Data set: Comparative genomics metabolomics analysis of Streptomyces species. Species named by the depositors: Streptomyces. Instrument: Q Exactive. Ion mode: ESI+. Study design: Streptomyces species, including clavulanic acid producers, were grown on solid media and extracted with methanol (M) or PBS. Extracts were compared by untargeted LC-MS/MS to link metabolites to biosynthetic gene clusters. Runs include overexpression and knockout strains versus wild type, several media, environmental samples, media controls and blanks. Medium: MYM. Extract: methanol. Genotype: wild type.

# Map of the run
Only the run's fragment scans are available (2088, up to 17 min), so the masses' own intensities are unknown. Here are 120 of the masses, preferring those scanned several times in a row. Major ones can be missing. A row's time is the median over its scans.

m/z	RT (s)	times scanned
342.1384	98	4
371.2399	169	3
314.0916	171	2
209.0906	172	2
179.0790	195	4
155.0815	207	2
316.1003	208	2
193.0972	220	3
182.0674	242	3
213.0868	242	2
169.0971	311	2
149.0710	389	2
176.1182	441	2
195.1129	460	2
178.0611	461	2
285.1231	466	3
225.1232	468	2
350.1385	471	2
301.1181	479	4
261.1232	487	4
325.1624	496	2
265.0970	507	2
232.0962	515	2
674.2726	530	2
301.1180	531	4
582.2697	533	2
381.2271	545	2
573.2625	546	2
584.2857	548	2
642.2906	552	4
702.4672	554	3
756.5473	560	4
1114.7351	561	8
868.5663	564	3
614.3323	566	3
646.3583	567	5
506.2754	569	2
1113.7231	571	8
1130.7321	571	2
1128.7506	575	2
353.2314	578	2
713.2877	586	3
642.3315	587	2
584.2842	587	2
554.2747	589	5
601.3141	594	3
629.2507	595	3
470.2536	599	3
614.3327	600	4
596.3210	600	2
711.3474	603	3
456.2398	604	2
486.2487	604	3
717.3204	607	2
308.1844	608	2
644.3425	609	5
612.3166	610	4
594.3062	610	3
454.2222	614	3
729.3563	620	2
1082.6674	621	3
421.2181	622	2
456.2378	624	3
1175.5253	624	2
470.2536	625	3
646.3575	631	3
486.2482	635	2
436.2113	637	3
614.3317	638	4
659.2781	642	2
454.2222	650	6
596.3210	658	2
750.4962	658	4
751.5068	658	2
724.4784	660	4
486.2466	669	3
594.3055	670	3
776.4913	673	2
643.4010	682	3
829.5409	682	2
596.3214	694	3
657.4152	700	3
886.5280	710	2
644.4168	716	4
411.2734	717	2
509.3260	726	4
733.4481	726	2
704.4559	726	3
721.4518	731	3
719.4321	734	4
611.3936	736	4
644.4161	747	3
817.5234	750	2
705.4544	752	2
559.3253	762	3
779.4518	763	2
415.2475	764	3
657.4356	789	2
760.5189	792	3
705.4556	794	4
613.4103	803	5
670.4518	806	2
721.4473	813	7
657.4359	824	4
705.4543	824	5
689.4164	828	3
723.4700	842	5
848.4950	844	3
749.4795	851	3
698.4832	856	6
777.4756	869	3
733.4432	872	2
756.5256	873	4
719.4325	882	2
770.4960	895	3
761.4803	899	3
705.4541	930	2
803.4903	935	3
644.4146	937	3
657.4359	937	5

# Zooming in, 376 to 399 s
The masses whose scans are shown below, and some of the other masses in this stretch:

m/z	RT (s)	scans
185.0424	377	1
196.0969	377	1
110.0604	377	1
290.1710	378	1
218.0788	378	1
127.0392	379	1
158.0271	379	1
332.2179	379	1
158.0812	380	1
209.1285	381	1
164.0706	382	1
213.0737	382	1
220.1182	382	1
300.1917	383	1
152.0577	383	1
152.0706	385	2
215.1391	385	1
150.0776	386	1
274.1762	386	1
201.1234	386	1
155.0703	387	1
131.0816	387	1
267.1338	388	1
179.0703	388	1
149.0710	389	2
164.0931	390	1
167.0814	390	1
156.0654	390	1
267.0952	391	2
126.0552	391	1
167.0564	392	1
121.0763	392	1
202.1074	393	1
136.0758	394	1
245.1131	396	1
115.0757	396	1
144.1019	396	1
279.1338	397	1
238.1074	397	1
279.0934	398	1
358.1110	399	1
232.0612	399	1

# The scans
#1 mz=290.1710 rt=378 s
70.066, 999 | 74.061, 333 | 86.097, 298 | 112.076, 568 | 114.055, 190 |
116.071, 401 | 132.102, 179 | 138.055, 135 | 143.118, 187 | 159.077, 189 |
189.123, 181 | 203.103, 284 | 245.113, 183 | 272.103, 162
Tentative composition C12H24N3O5+. Estimated probability 0.71.
Peak formulas, by exact mass: 70.066 = C4H8N+; 74.061 = C3H8NO+; 86.097 = C5H12N+; 112.076 = C6H10NO+; 114.055 = C5H8NO2+; 116.071 = C5H10NO2+; 132.102 = C6H14NO2+; 138.055 = C7H8NO2+; 143.118 = C7H15N2O+; 159.077 = C6H11N2O3+; 189.123 = C8H17N2O3+; 203.103 = C8H15N2O4+ (C4H9NO lost); 245.113 = C10H17N2O5+ (C2H7N lost)

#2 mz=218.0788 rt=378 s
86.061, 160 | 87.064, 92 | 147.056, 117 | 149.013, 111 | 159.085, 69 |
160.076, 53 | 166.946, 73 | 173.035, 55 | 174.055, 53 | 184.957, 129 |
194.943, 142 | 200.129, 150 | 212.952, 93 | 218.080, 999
Ion formula C10H13NNaO3+; adduct and structure open. This ion alone may not settle the call.

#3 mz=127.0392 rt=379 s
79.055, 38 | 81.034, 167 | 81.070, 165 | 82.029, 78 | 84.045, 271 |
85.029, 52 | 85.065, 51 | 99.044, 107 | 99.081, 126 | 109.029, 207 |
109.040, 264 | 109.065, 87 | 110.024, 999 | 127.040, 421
Ion formula C6H7O3+; adduct and structure open.

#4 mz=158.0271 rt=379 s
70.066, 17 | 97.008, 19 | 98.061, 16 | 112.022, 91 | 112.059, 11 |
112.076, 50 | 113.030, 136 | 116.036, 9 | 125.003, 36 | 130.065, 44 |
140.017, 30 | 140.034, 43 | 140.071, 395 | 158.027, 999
Ion C6H8NO2S+, likely [M+H]+ of C6H7NO2S; structure open.

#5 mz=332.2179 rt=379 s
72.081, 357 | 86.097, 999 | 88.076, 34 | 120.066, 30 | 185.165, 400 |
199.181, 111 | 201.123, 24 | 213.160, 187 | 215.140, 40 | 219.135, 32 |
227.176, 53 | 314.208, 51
Ion C15H30N3O5+, likely [M+H]+ of C15H29N3O5; structure open. Estimated probability 0.98.
Peak formulas, by exact mass: 72.081 = C4H10N+; 86.097 = C5H12N+; 185.165 = C10H21N2O+; 199.181 = C11H23N2O+; 213.160 = C11H21N2O2+; 215.140 = C10H19N2O3+; 227.176 = C12H23N2O2+; 314.208 = C15H28N3O4+ (H2O lost)
Candidates for C15H29N3O5 [M+H]+, with the chance of each: Ile-Ile-Ser, CCC(C)C(N)C(=O)NC(C(=O)NC(CO)C(=O)O)C(C)CC: 0.09; Ile-Leu-Ser, CCC(C)C(N)C(=O)NC(CC(C)C)C(=O)NC(CO)C(=O)O: 0.08; Leu-Ile-Ser, CCC(C)C(NC(=O)C(N)CC(C)C)C(=O)NC(CO)C(=O)O: 0.07; Leu-Leu-Ser, CC(C)CC(N)C(=O)NC(CC(C)C)C(=O)NC(CO)C(=O)O: 0.05; other: 0.71

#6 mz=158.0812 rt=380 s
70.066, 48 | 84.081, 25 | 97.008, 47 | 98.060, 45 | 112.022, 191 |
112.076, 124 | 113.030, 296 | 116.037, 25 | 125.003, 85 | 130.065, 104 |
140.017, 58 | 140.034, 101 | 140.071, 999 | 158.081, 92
Ion C7H12NO3+, likely [M+H]+ of C7H11NO3; structure open. This scan alone may not settle the call. Estimated probability 0.78.
Peak formulas, by exact mass: 70.066 = C4H8N+ (C3H4O3 lost); 98.060 = C5H8NO+ (C2H4O2 lost); 112.076 = C6H10NO+ (CH2O2 lost); 140.071 = C7H10NO2+ (H2O lost); 158.081 = precursor

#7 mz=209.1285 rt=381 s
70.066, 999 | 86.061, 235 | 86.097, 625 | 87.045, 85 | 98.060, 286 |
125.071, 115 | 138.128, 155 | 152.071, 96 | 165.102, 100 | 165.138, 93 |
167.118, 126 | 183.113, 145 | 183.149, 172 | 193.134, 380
Ion formula C11H17N2O2+; adduct and structure open. Estimated probability 0.99. Likely class: Carboxylic acids and derivatives.
Peak formulas, by exact mass: 70.066 = C4H8N+; 86.061 = C4H8NO+; 86.097 = C5H12N+; 87.045 = C4H7O2+; 98.060 = C5H8NO+; 125.071 = C6H9N2O+ (C5H8O lost); 138.128 = C9H16N+ (C2HNO2 lost); 152.071 = C8H10NO2+ (C3H7N lost); 165.102 = C9H13N2O+ (C2H4O lost); 165.138 = C10H17N2+ (CO2 lost); 167.118 = C9H15N2O+ (C2H2O lost); 183.113 = C9H15N2O2+ (C2H2 lost)

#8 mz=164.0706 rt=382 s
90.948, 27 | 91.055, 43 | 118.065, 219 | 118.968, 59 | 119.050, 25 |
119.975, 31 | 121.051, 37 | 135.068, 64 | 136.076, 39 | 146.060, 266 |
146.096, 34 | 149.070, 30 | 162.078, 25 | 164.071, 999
Ion C9H10NO2+, likely [M+H]+ of C9H9NO2; structure open. Estimated probability 0.83.
Peak formulas, by exact mass: 91.055 = C7H7+ (C2H3NO2 lost); 118.065 = C8H8N+ (CH2O2 lost); 119.050 = C8H7O+ (CH3NO lost); 135.068 = C8H9NO+•; 136.076 = C8H10NO+ (CO lost); 146.060 = C9H8NO+ (H2O lost); 164.071 = precursor

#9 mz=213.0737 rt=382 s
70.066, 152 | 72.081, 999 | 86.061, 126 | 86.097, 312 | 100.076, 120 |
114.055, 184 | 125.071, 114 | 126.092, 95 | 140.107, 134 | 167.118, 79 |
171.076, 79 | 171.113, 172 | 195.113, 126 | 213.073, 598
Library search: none. Formula: undetermined.

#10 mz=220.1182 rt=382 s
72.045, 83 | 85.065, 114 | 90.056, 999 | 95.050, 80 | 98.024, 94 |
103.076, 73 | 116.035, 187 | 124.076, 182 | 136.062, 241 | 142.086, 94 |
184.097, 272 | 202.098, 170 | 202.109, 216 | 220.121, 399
Tentative: pantothenic acid (C9H17NO5, [M+H]+), CC(C)(CO)C(O)C(=O)NCCC(=O)O, or a close isomer.
Peak formulas, by exact mass: 72.045 = C3H6NO+; 85.065 = C5H9O+; 90.056 = C3H8NO2+; 95.050 = C6H7O+; 98.024 = C4H4NO2+; 103.076 = C5H11O2+; 116.035 = C4H6NO3+; 124.076 = C7H10NO+; 142.086 = C7H12NO2+ (C2H6O3 lost); 184.097 = C9H14NO3+ (2 H2O lost); 202.109 = C9H16NO4+ (H2O lost); 220.121 = precursor

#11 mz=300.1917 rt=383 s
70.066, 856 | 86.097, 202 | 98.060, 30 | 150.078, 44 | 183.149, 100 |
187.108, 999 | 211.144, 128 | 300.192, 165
Ion C14H26N3O4+, likely [M+H]+ of C14H25N3O4; structure open. Estimated probability 1.00.
Peak formulas, by exact mass: 70.066 = C4H8N+; 86.097 = C5H12N+; 183.149 = C10H19N2O+; 187.108 = C8H15N2O3+; 211.144 = C11H19N2O2+ (C3H7NO2 lost); 300.192 = precursor
Candidates for C14H25N3O4 [M+H]+, with the chance of each: Ile-Pro-Ala, CCC(C)C(N)C(=O)N1CCCC1C(=O)NC(C)C(=O)O: 0.16; Leu-Pro-Ala, CC(C)CC(N)C(=O)N1CCCC1C(=O)NC(C)C(=O)O: 0.11; other: 0.73

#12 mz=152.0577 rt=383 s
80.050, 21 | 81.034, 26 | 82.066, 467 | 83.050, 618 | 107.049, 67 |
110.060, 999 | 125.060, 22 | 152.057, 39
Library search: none. Formula: undetermined. By mass alone: 110.060 C6H8NO+, 107.049 C7H7O+, 83.050 C5H7O+, 82.066 C5H8N+.

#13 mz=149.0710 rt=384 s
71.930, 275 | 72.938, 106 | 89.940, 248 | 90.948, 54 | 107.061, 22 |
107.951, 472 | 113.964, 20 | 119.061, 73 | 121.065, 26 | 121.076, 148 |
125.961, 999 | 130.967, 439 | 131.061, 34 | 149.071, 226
Ion formula C8H9N2O+; adduct and structure open. This scan alone may not settle the call. Much of the strong signal is not assigned to this ion.

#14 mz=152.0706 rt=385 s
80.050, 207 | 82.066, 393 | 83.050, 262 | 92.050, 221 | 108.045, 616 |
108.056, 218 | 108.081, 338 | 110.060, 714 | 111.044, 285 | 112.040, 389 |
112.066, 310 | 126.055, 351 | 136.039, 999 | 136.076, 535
Ion C8H10NO2+, likely [M+H]+ of C8H9NO2; structure open. Estimated probability 0.78.
Peak formulas, by exact mass: 80.050 = C5H6N+ (C3H4O2 lost); 82.066 = C5H8N+ (C3H2O2 lost); 83.050 = C5H7O+ (C3H3NO lost); 92.050 = C6H6N+ (C2H4O2 lost); 108.045 = C6H6NO+ (C2H4O lost); 108.081 = C7H10N+ (CO2 lost); 110.060 = C6H8NO+ (C2H2O lost); 111.044 = C6H7O2+ (C2H3N lost); 112.040 = C5H6NO2+ (C3H4 lost); 126.055 = C6H8NO2+ (C2H2 lost); 136.039 = C7H6NO2+ (CH4 lost)

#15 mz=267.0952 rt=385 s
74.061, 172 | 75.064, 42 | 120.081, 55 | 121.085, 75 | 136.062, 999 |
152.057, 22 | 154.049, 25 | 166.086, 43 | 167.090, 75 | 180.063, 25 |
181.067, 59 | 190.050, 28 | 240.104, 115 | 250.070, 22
Ion C10H16N2NaO5+, likely [M+Na]+ of C10H16N2O5; structure open. This ion alone may not settle the call. Estimated probability 0.77.
Peak formulas, by exact mass: 74.061 = C3H8NO+; 120.081 = C8H10N+; 166.086 = C9H12NO2+

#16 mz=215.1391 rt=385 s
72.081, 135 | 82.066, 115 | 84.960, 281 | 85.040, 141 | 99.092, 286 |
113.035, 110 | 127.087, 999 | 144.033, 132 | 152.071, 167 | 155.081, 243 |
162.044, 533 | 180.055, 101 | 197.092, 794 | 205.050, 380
Ion C10H19N2O3+, likely [M+H]+ of C10H18N2O3; structure open. Much of the strong signal is not assigned to this ion.

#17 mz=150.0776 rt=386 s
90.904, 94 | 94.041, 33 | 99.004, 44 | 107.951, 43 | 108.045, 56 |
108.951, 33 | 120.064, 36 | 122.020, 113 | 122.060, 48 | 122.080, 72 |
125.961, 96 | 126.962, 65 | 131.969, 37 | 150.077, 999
Tentative composition C6H8N5+.

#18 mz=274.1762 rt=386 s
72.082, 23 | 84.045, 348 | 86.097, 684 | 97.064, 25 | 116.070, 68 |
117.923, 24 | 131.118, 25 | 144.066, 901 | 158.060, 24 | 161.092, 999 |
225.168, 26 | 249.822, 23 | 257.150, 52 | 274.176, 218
Ion C12H24N3O4+, likely [M+H]+ of C12H23N3O4; structure open. Estimated probability 1.00.
Peak formulas, by exact mass: 84.045 = C4H6NO+; 86.097 = C5H12N+; 116.070 = C5H10NO2+; 144.066 = C6H10NO3+; 161.092 = C6H13N2O3+; 257.150 = C12H21N2O4+ (NH3 lost); 274.176 = precursor
Candidates for C12H23N3O4 [M+H]+, with the chance of each: COC(=O)C(CCC(N)=O)NC(=O)C(N)CC(C)C (in silico): 0.13; CCC(C)C(N)C(=O)NC(CCC(N)=O)C(=O)OC (in silico): 0.05; other: 0.82

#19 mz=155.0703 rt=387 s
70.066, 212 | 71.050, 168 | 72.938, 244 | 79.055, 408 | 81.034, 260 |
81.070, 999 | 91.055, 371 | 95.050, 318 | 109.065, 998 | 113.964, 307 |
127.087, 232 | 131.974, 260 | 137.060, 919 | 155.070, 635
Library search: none. Formula: undetermined. Precursor loses H2O to 137.060, CH2O2 to 109.065, CH2O2 + H2O to 91.055, C2H2O3 to 81.070. By mass alone: 109.065 C7H9O+, 95.050 C6H7O+, 91.055 C7H7+, 81.070 C6H9+, 81.034 C5H5O+, 79.055 C6H7+, 71.050 C4H7O+. Possible markers: 91.055 (benzyl or tropylium).

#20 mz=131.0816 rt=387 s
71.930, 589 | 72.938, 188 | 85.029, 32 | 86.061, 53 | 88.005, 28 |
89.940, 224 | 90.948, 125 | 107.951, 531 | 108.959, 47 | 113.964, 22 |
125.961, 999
Tentative composition C5H11N2O2+. This scan alone may not settle the call. Much of the strong signal is not assigned to this ion.

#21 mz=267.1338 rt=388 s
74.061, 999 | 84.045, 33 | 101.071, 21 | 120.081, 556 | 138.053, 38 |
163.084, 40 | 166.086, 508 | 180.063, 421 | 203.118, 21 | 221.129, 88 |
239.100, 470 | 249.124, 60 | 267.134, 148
[M+H]+ of C13H18N2O4. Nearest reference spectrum H-Thr-Phe-OH, CC(O)C(N)C(=O)NC(Cc1ccccc1)C(=O)O; the fit is partial, so an isomer is as likely. (Carboxylic acids and derivatives).
Peak formulas, by exact mass: 74.061 = C3H8NO+; 84.045 = C4H6NO+; 101.071 = C4H9N2O+; 120.081 = C8H10N+; 166.086 = C9H12NO2+; 203.118 = C12H15N2O+ (CH2O2 + H2O lost); 221.129 = C12H17N2O2+ (CH2O2 lost); 249.124 = C13H17N2O3+ (H2O lost); 267.134 = precursor

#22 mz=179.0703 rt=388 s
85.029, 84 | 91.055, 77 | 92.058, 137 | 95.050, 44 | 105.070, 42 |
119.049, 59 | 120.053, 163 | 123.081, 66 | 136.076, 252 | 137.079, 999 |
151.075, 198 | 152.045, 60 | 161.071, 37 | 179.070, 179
Ion formula C10H11O3+; adduct and structure open. This scan alone may not settle the call. Much of the strong signal is not assigned to this ion.

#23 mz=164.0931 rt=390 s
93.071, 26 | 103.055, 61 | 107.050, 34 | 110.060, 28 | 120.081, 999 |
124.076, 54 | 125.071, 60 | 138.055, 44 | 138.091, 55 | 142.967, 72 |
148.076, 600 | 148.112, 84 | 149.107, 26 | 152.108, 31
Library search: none. Formula: undetermined. By mass alone: 125.071 C6H9N2O+, 124.076 C7H10NO+, 120.081 C8H10N+, 103.055 C8H7+. Possible markers: 120.081 (phenylalanine immonium).

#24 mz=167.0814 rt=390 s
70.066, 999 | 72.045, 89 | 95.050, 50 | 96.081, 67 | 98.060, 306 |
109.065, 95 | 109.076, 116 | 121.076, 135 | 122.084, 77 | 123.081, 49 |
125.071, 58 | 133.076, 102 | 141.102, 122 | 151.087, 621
Ion formula C8H11N2O2+; adduct and structure open. Estimated probability 0.95.
Peak formulas, by exact mass: 70.066 = C4H8N+ (C4H3NO2 lost); 72.045 = C3H6NO+ (C5H5NO lost); 95.050 = C6H7O+ (C2H4N2O lost); 96.081 = C6H10N+ (C2HNO2 lost); 98.060 = C5H8NO+ (C3H3NO lost); 109.065 = C7H9O+ (CH2N2O lost); 109.076 = C6H9N2+ (C2H2O2 lost); 121.076 = C7H9N2+ (CH2O2 lost); 125.071 = C6H9N2O+ (C2H2O lost)

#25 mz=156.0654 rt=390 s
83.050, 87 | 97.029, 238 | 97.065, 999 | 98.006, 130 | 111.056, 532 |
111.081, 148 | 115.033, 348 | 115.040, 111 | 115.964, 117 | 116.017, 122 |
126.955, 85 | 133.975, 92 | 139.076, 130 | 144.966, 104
Tentative composition C7H10NO3+. Much of the strong signal is not assigned to this ion.

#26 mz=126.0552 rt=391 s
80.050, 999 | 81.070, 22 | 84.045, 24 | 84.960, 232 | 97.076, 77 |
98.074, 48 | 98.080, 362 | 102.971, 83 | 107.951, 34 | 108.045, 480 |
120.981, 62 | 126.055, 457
Ion C6H8NO2+, likely [M+H]+ of C6H7NO2; structure open. Estimated probability 0.86.
Peak formulas, by exact mass: 80.050 = C5H6N+ (CH2O2 lost); 108.045 = C6H6NO+ (H2O lost); 126.055 = precursor
Candidates for C6H7NO2 [M+H]+, with the chance of each: 4-Aminocatechol, Nc1ccc(O)c(O)c1: 0.19; other: 0.81

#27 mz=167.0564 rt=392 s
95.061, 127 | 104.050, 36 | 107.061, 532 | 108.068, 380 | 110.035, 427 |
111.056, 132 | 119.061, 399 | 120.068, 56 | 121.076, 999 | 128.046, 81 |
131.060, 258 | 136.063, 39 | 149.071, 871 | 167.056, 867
Ion formula C6H7N4O2+; adduct and structure open. This scan alone may not settle the call. Much of the strong signal is not assigned to this ion.

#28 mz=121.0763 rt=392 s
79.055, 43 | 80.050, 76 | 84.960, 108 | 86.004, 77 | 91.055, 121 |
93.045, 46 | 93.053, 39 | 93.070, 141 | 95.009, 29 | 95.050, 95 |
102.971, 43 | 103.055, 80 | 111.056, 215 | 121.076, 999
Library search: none. Formula: undetermined. Precursor loses C2H4 to 93.045. By mass alone: 93.070 C7H9+, 93.045 C5H5N2+, 91.055 C7H7+, 80.050 C5H6N+, 79.055 C6H7+. Possible markers: 91.055 (benzyl or tropylium).

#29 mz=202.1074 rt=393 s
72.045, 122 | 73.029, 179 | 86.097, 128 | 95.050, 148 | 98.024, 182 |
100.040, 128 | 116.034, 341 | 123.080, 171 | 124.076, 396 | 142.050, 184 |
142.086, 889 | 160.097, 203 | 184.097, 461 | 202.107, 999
Ion formula C9H16NO4+; adduct and structure open. Estimated probability 1.00. Likely class: Organooxygen compounds.
Peak formulas, by exact mass: 72.045 = C3H6NO+; 73.029 = C3H5O2+; 86.097 = C5H12N+; 95.050 = C6H7O+; 98.024 = C4H4NO2+; 100.040 = C4H6NO2+; 116.034 = C4H6NO3+ (C5H10O lost); 124.076 = C7H10NO+ (C2H6O3 lost); 142.050 = C6H8NO3+ (C3H8O lost); 142.086 = C7H12NO2+ (C2H4O2 lost); 160.097 = C7H14NO3+ (C2H2O lost); 184.097 = C9H14NO3+ (H2O lost); 202.107 = precursor

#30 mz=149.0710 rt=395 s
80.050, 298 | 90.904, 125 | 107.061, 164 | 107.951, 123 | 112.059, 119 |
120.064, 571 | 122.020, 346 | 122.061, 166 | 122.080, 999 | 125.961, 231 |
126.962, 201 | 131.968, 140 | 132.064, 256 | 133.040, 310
Tentative composition C8H9N2O+. Much of the strong signal is not assigned to this ion.

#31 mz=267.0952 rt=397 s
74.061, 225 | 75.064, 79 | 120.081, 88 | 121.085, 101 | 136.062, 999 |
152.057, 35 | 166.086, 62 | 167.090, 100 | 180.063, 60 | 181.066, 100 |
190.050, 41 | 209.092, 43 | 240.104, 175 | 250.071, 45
Ion C10H16N2NaO5+, likely [M+Na]+ of C10H16N2O5; structure open. Estimated probability 0.91. Likely class: Carboxylic acids and derivatives. This ion alone may not settle the call.
Peak formulas, by exact mass: 74.061 = C3H8NO+; 120.081 = C8H10N+; 166.086 = C9H12NO2+; 180.063 = C7H11NNaO3+ (C3H5NO2 lost); 190.050 = C10H8NO3+; 209.092 = C10H13N2O3+

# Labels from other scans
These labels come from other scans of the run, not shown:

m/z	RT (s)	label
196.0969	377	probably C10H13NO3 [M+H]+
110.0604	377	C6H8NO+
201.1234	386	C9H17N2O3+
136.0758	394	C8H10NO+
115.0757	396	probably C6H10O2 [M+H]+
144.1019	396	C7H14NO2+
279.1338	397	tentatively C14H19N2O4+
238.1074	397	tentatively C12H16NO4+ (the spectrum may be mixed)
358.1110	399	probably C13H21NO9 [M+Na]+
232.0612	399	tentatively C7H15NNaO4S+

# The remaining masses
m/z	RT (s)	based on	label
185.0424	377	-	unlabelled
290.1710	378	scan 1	tentatively C12H24N3O5+
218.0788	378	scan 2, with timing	probably [M+Na]+ of the molecule that gives 196.0969 (C10H13NO3)
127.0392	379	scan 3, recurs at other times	probably C6H7O3+ (perhaps background, or a peak's tail)
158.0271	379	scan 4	probably C6H7NO2S [M+H]+
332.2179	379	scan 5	probably C15H29N3O5 [M+H]+
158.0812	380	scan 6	probably C7H11NO3 [M+H]+
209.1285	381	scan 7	C11H17N2O2+
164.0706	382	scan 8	probably C9H9NO2 [M+H]+
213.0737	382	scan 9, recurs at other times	unlabelled (perhaps background, or a peak's tail)
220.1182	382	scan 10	tentatively pantothenic acid or an isomer, C9H17NO5 [M+H]+
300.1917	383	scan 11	probably C14H25N3O4 [M+H]+
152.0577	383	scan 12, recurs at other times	unlabelled (perhaps background, or a peak's tail)
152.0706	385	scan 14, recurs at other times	probably C8H9NO2 [M+H]+ (perhaps background, or a peak's tail)
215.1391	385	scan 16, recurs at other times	probably C10H18N2O3 [M+H]+ (the spectrum may be mixed) (perhaps background, or a peak's tail)
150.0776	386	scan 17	tentatively C6H8N5+
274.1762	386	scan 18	probably C12H23N3O4 [M+H]+
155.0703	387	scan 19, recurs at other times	unlabelled (perhaps background, or a peak's tail)
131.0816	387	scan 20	tentatively C5H11N2O2+ (the spectrum may be mixed)
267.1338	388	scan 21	tentatively H-Thr-Phe-OH or an isomer, C13H18N2O4 [M+H]+
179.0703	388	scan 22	probably C10H11O3+ (the spectrum may be mixed)
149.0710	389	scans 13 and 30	probably C8H9N2O+ (the spectrum may be mixed)
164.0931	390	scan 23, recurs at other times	unlabelled (perhaps background, or a peak's tail)
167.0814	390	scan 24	C8H11N2O2+
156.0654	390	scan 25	tentatively C7H10NO3+ (the spectrum may be mixed)
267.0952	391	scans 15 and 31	probably C10H16N2O5 [M+Na]+
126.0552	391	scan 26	probably C6H7NO2 [M+H]+
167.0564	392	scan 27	probably C6H7N4O2+ (the spectrum may be mixed)
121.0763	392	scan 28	unlabelled
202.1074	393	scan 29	C9H16NO4+
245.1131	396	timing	probably [M+H]+ of the molecule that gives 267.0952 (C10H16N2O5)
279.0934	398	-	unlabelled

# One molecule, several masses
- At 377 s, 2 masses probably come from one molecule, C10H13NO3: 196.0969 [M+H]+ and 218.0788 [M+Na]+.
- At 391 s, 2 masses probably come from one molecule, C10H16N2O5: 267.0952 [M+Na]+ and 245.1131 [M+H]+.